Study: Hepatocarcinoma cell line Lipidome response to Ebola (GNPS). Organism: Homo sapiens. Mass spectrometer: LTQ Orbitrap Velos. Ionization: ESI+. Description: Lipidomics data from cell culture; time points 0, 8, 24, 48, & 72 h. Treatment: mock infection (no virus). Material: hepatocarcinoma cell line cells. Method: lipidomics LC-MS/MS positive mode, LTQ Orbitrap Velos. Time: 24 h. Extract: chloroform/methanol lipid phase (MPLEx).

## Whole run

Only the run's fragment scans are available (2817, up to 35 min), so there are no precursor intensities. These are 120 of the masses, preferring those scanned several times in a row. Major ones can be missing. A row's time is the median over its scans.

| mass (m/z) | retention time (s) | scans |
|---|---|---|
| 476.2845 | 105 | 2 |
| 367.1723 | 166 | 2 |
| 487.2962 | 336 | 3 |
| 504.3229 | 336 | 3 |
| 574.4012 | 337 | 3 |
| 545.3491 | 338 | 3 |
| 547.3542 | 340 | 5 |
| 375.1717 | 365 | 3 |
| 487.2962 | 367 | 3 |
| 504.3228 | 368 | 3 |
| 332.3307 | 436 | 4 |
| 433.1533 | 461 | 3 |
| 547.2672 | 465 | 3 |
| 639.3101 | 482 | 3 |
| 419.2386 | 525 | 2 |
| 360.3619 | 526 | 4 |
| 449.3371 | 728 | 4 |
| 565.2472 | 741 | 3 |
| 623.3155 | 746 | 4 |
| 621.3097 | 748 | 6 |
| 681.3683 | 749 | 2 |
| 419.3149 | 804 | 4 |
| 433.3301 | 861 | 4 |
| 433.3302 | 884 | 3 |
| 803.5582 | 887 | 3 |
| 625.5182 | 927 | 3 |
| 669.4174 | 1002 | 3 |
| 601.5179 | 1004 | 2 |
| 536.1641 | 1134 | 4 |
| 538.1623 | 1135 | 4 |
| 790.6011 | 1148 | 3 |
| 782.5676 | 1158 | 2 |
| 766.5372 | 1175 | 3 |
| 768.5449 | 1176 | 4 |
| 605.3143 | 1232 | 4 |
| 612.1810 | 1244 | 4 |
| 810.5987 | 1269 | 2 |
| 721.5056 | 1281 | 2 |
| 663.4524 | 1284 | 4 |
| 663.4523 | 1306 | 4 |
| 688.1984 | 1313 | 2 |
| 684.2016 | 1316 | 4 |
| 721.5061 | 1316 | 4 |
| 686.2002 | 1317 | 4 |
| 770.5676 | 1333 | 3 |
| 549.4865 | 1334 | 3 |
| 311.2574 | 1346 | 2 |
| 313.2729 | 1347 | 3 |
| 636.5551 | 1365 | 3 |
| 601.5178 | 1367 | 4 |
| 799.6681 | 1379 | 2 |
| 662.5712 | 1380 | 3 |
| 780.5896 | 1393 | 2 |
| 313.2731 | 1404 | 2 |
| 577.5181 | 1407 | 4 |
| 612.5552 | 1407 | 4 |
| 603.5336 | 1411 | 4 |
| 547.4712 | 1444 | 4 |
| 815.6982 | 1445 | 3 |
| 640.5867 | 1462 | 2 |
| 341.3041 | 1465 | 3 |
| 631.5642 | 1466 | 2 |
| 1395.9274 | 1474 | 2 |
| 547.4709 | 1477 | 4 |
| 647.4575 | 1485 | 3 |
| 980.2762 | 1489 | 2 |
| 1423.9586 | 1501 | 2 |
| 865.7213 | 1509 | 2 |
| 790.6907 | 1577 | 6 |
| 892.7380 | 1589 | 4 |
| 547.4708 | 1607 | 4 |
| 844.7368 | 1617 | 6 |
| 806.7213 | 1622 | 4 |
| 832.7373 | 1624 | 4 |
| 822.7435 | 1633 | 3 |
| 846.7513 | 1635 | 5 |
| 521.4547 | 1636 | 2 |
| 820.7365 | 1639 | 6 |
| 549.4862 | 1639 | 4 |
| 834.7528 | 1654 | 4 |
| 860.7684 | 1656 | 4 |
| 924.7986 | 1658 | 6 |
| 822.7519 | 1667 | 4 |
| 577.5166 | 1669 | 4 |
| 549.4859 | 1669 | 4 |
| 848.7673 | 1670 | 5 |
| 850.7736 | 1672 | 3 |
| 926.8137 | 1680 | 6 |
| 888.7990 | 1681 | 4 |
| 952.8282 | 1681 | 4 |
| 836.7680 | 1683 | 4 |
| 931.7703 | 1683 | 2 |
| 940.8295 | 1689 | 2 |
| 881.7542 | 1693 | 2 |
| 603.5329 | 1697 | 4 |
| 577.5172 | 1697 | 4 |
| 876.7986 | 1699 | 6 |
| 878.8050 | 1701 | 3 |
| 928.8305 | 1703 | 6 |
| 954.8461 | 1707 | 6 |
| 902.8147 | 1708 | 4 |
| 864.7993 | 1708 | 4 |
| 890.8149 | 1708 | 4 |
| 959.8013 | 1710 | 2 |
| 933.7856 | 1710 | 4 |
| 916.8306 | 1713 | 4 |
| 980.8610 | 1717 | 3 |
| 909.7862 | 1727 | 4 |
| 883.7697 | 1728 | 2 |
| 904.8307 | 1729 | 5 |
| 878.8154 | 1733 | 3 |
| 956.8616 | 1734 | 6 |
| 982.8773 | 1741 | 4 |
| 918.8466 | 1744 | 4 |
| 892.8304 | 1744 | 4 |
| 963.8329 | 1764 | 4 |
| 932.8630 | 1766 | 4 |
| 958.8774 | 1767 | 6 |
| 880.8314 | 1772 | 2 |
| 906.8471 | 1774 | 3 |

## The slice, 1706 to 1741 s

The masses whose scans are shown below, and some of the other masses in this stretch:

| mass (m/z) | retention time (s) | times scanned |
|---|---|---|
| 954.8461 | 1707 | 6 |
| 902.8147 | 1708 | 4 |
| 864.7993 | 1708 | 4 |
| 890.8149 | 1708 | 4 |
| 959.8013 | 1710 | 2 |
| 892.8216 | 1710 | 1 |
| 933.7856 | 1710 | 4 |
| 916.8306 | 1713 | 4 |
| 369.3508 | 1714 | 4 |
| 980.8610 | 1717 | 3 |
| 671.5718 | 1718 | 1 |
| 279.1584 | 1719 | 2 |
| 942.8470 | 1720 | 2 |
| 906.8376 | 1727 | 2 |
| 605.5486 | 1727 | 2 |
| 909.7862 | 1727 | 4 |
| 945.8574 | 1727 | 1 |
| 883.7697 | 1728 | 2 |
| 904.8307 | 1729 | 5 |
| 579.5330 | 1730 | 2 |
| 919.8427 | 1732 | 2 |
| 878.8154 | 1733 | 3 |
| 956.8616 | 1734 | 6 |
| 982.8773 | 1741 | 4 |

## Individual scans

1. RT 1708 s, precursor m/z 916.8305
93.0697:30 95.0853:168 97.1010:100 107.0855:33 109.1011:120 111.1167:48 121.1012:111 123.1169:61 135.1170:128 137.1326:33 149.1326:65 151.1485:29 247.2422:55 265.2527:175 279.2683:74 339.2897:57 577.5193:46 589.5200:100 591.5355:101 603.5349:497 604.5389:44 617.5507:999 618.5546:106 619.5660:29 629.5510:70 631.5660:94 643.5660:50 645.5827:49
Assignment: [M+NH4]+ of TG 55:3, C58H106O6 (rule-based lipid annotation).
Fragment ions:
- 95.0853 C7H11+
- 97.1010 C7H13+
- 109.1011 C8H13+
- 111.1167 C8H15+
- 121.1012 C9H13+
- 123.1169 C9H15+
- 135.1170 C10H15+
- 149.1326 C11H17+
- 247.2422 C18H31+
- 265.2527 C18H33O+
- 279.2683 C19H35O+
- 339.2897 C21H39O3+
- 577.5193 C37H69O4+
- 589.5200 C38H69O4+
- 591.5355 C38H71O4+
- 603.5349 C39H71O4+
- 617.5507 C40H73O4+
- 629.5510 C41H73O4+
- 631.5660 C41H75O4+
- 643.5660 C42H75O4+
- 645.5827 C42H77O4+

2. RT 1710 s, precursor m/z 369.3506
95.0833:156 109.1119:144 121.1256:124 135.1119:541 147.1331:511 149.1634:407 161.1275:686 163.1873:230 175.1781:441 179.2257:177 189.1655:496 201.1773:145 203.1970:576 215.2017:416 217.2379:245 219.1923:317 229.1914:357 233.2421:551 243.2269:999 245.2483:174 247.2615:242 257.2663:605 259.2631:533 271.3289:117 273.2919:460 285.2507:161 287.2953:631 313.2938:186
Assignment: Composition C27H45+; not identified further. This scan alone may not settle the call. Much of the strong signal is not assigned to this ion.

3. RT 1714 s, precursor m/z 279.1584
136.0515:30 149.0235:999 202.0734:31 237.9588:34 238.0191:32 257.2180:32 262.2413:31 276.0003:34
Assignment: Ion C16H23O4+, likely [M+H]+ of C16H22O4; structure open. (p = 0.95). Class: Benzene and substituted derivatives.
Fragment ions:
- 149.0235 C8H5O3+ (C8H18O lost)
Ranked candidates for C16H22O4 [M+H]+:
- Dibutyl phthalate, CCCCOC(=O)c1ccccc1C(=O)OCCCC (29%)
- Diisobutyl phthalate, CC(C)COC(=O)c1ccccc1C(=O)OCC(C)C (7%)
- Octyl hydrogen phthalate, CCCCCCCCOC(=O)c1ccccc1C(=O)O (5%)
- MEHP, CCCCC(CC)COC(=O)c1ccccc1C(=O)O (5%)
- not listed (54%)

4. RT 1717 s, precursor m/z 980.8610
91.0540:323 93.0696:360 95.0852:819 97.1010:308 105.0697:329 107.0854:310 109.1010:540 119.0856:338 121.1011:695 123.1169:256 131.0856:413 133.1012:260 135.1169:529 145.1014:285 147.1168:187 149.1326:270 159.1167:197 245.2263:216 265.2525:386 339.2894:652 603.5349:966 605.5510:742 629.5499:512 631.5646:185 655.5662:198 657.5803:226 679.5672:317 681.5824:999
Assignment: Level 3: TG 60:6 | C63H110O6 | [M+NH4]+. Sum composition; the individual chains are not resolved.
Fragment ions:
- 91.0540 C7H7+
- 93.0696 C7H9+
- 95.0852 C7H11+
- 97.1010 C7H13+
- 105.0697 C8H9+
- 107.0854 C8H11+
- 109.1010 C8H13+
- 119.0856 C9H11+
- 121.1011 C9H13+
- 123.1169 C9H15+
- 131.0856 C10H11+
- 133.1012 C10H13+
- 135.1169 C10H15+
- 145.1014 C11H13+
- 147.1168 C11H15+
- 149.1326 C11H17+
- 159.1167 C12H15+
- 245.2263 C18H29+
- 265.2525 C18H33O+
- 339.2894 C21H39O3+
- 603.5349 C39H71O4+
- 605.5510 C39H73O4+
- 629.5499 C41H73O4+
- 631.5646 C41H75O4+
- 655.5662 C43H75O4+
- 657.5803 C43H77O4+
- 679.5672 C45H75O4+
- 681.5824 C45H77O4+

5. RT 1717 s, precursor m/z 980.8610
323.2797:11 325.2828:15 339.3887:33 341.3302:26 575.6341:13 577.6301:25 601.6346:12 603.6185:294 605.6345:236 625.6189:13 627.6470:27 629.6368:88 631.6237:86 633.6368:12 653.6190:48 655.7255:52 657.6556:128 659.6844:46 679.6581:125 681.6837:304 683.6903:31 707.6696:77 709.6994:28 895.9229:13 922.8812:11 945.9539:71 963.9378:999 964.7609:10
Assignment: Ion formula probably C63H114NO6+.

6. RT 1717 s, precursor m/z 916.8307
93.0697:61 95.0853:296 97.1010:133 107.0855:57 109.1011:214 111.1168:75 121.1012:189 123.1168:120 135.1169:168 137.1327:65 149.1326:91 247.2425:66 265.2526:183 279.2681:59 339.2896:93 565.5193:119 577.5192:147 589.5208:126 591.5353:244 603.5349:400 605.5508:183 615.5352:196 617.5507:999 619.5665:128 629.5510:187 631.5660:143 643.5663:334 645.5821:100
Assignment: triacylglycerol; TG 55:3; C58H106O6; [M+NH4]+. Sum composition; the individual chains are not resolved.
Fragment ions:
- 93.0697 C7H9+
- 95.0853 C7H11+
- 97.1010 C7H13+
- 107.0855 C8H11+
- 109.1011 C8H13+
- 111.1168 C8H15+
- 121.1012 C9H13+
- 123.1168 C9H15+
- 135.1169 C10H15+
- 137.1327 C10H17+
- 149.1326 C11H17+
- 247.2425 C18H31+
- 265.2526 C18H33O+
- 279.2681 C19H35O+
- 339.2896 C21H39O3+
- 565.5193 C36H69O4+
- 577.5192 C37H69O4+
- 589.5208 C38H69O4+
- 591.5353 C38H71O4+
- 603.5349 C39H71O4+
- 605.5508 C39H73O4+
- 615.5352 C40H71O4+
- 617.5507 C40H73O4+
- 619.5665 C40H75O4+
- 629.5510 C41H73O4+
- 631.5660 C41H75O4+
- 643.5663 C42H75O4+
- 645.5821 C42H77O4+

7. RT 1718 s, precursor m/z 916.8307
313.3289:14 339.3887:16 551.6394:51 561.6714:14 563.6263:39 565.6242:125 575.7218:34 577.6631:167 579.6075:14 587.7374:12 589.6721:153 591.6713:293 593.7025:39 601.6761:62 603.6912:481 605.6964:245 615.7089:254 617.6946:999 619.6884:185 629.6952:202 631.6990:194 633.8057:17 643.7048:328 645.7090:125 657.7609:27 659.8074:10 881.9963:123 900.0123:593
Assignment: Ion formula probably C58H110NO6+.

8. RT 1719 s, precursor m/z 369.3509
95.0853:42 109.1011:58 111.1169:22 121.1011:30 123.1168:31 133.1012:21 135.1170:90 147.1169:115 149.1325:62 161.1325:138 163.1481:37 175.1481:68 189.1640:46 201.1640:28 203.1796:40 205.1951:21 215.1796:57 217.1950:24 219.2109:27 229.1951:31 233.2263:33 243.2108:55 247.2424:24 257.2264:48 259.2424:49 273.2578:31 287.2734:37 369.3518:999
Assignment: Composition C27H45+; not identified further. (p = 1.00). Class: Steroids and steroid derivatives.
Fragment ions:
- 95.0853 C7H11+
- 109.1011 C8H13+
- 111.1169 C8H15+
- 121.1011 C9H13+
- 123.1168 C9H15+
- 133.1012 C10H13+
- 135.1170 C10H15+
- 147.1169 C11H15+
- 149.1325 C11H17+
- 161.1325 C12H17+
- 163.1481 C12H19+
- 175.1481 C13H19+ (C14H26 lost)
- 189.1640 C14H21+ (C13H24 lost)
- 201.1640 C15H21+ (C12H24 lost)
- 203.1796 C15H23+ (C12H22 lost)
- 205.1951 C15H25+ (C12H20 lost)
- 215.1796 C16H23+ (C11H22 lost)
- 217.1950 C16H25+ (C11H20 lost)
- 219.2109 C16H27+ (C11H18 lost)
- 229.1951 C17H25+ (C10H20 lost)
- 233.2263 C17H29+ (C10H16 lost)
- 243.2108 C18H27+ (C9H18 lost)
- 247.2424 C18H31+ (C9H14 lost)
- 257.2264 C19H29+ (C8H16 lost)
- 259.2424 C19H31+ (C8H14 lost)
- 273.2578 C20H33+ (C7H12 lost)
- 287.2734 C21H35+ (C6H10 lost)
- 369.3518 precursor

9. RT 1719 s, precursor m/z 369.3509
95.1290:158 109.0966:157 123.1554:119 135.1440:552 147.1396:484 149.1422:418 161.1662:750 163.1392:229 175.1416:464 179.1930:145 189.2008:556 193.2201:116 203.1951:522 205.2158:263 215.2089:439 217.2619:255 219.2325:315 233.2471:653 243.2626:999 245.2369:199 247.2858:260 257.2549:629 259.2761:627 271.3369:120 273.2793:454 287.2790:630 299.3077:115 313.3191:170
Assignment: Composition C27H45+; not identified further. This scan alone may not settle the call. Much of the strong signal is not assigned to this ion.

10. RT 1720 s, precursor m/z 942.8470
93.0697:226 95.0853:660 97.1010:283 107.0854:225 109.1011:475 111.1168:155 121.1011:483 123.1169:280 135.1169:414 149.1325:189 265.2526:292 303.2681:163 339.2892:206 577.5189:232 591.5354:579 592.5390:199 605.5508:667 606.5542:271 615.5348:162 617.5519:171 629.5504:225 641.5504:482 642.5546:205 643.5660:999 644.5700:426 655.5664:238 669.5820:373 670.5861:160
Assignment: Lipid: TG 57:4 (C60H108O6, [M+NH4]+). Only the total of carbons and double bonds is known.
Fragment ions:
- 93.0697 C7H9+
- 95.0853 C7H11+
- 97.1010 C7H13+
- 107.0854 C8H11+
- 109.1011 C8H13+
- 111.1168 C8H15+
- 121.1011 C9H13+
- 123.1169 C9H15+
- 135.1169 C10H15+
- 149.1325 C11H17+
- 265.2526 C18H33O+
- 303.2681 C21H35O+
- 339.2892 C21H39O3+
- 577.5189 C37H69O4+
- 591.5354 C38H71O4+
- 605.5508 C39H73O4+
- 615.5348 C40H71O4+
- 617.5519 C40H73O4+
- 629.5504 C41H73O4+
- 641.5504 C42H73O4+
- 643.5660 C42H75O4+
- 655.5664 C43H75O4+
- 669.5820 C44H77O4+

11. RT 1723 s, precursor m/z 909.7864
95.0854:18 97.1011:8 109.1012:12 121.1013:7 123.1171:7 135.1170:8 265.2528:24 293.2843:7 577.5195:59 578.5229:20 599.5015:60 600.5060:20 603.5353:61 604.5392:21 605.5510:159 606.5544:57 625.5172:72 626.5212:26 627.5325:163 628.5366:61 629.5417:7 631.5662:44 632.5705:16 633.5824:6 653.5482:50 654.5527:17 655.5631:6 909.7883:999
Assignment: Ion C57H106NaO6+, likely [M+Na]+ of C57H106O6; structure open. (p = 0.96). Class: Glycerolipids.
Fragment ions:
- 95.0854 C7H11+
- 97.1011 C7H13+
- 109.1012 C8H13+
- 121.1013 C9H13+
- 123.1171 C9H15+
- 135.1170 C10H15+
- 265.2528 C18H33O+
- 293.2843 C20H37O+
- 577.5195 C37H69O4+
- 603.5353 C39H71O4+
- 605.5510 C39H73O4+
- 625.5172 C39H70NaO4+
- 631.5662 C41H75O4+
- 653.5482 C41H74NaO4+
- 909.7883 precursor

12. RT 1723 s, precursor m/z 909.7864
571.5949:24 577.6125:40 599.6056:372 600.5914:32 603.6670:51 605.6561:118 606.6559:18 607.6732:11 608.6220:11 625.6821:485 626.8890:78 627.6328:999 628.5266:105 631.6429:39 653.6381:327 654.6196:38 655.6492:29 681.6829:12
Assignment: Composition C57H106NaO6+; not identified further. This scan alone may not settle the call.

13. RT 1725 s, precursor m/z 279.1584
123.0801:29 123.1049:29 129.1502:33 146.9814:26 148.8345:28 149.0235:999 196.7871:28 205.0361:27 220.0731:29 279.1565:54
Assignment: Ion C16H23O4+, likely [M+H]+ of C16H22O4; structure open. (p = 0.97). Class: Benzene and substituted derivatives.
Fragment ions:
- 149.0235 C8H5O3+ (C8H18O lost)
- 279.1565 precursor

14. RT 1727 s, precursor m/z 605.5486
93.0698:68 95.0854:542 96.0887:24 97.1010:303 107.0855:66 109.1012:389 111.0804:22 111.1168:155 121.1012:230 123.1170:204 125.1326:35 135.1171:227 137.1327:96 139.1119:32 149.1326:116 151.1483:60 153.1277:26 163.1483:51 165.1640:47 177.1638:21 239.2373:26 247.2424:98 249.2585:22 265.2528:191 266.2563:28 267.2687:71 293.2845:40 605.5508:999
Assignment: Composition C39H73O4+; not identified further. (p = 0.96). Class: Glycerolipids.
Fragment ions:
- 93.0698 C7H9+
- 95.0854 C7H11+
- 97.1010 C7H13+
- 107.0855 C8H11+
- 109.1012 C8H13+
- 111.0804 C7H11O+
- 111.1168 C8H15+
- 121.1012 C9H13+
- 123.1170 C9H15+
- 125.1326 C9H17+
- 135.1171 C10H15+
- 137.1327 C10H17+
- 139.1119 C9H15O+
- 149.1326 C11H17+
- 151.1483 C11H19+
- 153.1277 C10H17O+
- 163.1483 C12H19+
- 165.1640 C12H21+
- 239.2373 C16H31O+
- 247.2424 C18H31+
- 249.2585 C18H33+
- 265.2528 C18H33O+
- 267.2687 C18H35O+
- 293.2845 C20H37O+
- 605.5508 precursor

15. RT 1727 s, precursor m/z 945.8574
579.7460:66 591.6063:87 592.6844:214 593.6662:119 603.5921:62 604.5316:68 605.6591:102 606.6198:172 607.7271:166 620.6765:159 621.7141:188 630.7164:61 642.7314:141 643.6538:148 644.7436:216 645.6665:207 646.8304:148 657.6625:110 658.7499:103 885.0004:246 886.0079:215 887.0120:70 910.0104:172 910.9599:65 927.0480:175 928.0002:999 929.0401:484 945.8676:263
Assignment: Composition C59H113N2O6+; not identified further. This ion alone may not settle the call.

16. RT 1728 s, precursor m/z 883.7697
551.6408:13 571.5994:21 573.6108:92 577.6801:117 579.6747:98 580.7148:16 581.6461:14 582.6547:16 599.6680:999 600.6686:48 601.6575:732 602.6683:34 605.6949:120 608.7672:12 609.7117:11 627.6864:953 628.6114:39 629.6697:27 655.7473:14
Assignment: Composition C55H104NaO6+; not identified further. This scan alone may not settle the call.

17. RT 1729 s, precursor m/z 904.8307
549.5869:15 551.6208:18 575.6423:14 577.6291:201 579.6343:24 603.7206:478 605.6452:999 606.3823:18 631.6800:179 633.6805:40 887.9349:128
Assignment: Elutes with scan 11, and together they fit one molecule, C57H106O6, as [M+Na]+ there and [M+NH4]+ here. That would make the ion C57H110NO6+.
Fragment ions:
- 577.6291 C40H81O+

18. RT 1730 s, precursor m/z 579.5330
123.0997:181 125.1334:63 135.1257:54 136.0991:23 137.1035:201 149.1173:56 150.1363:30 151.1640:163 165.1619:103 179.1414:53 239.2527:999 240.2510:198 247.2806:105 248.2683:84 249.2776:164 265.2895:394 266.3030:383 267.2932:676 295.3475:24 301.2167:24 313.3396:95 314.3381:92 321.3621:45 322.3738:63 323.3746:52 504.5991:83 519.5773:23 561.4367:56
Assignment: Composition C37H71O4+; not identified further. This scan alone may not settle the call.

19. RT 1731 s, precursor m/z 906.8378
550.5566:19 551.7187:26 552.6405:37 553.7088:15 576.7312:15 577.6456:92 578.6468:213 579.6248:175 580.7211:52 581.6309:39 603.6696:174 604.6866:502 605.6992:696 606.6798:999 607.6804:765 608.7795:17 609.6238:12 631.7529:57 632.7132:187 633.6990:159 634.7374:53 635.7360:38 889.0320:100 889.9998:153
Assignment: Ion formula probably C57H110NO6+. What was isolated is the M+2 isotope of that ion.

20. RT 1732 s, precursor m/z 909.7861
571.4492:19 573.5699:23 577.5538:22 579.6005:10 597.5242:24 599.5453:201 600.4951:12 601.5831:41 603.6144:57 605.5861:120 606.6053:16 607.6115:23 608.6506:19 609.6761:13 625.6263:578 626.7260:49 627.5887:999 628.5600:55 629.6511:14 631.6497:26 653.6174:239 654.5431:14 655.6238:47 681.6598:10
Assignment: Composition C57H106NaO6+; not identified further. This scan alone may not settle the call.

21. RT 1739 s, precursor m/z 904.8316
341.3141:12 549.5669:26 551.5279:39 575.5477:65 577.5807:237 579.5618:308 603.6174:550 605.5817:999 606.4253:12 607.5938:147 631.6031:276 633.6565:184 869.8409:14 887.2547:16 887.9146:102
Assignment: This mass peaks at the same time as that of scan 11, and together they fit one molecule, C57H106O6, as [M+Na]+ there and [M+NH4]+ here. The ion is then C57H110NO6+.

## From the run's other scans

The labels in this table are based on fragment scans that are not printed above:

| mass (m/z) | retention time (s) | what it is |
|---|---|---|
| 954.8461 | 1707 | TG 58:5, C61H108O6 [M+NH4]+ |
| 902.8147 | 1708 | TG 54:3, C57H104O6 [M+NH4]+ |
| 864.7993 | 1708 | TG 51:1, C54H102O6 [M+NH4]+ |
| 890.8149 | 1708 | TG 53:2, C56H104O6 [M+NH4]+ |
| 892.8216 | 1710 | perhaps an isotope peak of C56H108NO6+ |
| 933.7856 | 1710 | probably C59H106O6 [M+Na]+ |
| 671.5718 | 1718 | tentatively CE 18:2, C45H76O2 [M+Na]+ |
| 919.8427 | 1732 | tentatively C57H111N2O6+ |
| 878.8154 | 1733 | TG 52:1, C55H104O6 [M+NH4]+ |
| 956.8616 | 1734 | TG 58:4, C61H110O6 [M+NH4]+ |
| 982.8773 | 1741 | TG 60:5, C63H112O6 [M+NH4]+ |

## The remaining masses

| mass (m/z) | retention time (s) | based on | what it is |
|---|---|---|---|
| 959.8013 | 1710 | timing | probably [M+Na]+ of the molecule that gives 954.8461 (TG 58:5) |
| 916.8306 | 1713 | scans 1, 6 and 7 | TG 55:3, C58H106O6 [M+NH4]+ |
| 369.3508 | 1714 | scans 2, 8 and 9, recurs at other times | probably C27H45+ (the spectrum may be mixed) (perhaps background, or a peak's tail) |
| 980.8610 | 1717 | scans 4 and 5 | TG 60:6, C63H110O6 [M+NH4]+ |
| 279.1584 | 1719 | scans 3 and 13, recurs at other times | probably C16H22O4 [M+H]+ (perhaps background, or a peak's tail) |
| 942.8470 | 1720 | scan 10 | TG 57:4, C60H108O6 [M+NH4]+ |
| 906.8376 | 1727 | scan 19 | perhaps an isotope peak of C57H110NO6+ |
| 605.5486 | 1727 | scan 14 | C39H73O4+ |
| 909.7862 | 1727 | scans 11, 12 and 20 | probably C57H106O6 [M+Na]+ |
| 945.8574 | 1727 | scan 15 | probably C59H113N2O6+ |
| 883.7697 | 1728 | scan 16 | probably C55H104NaO6+ |
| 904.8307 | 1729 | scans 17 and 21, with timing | probably [M+NH4]+ of the molecule that gives 909.7862 (C57H106O6) |
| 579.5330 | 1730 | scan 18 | probably C37H71O4+ |

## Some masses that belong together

- At 1707 s, 2 masses probably come from one molecule, TG 58:5 (C61H108O6): 954.8461 [M+NH4]+ and 959.8013 [M+Na]+.
- At 1727 s, 2 masses probably come from one molecule, C57H106O6: 909.7862 [M+Na]+ and 904.8307 [M+NH4]+.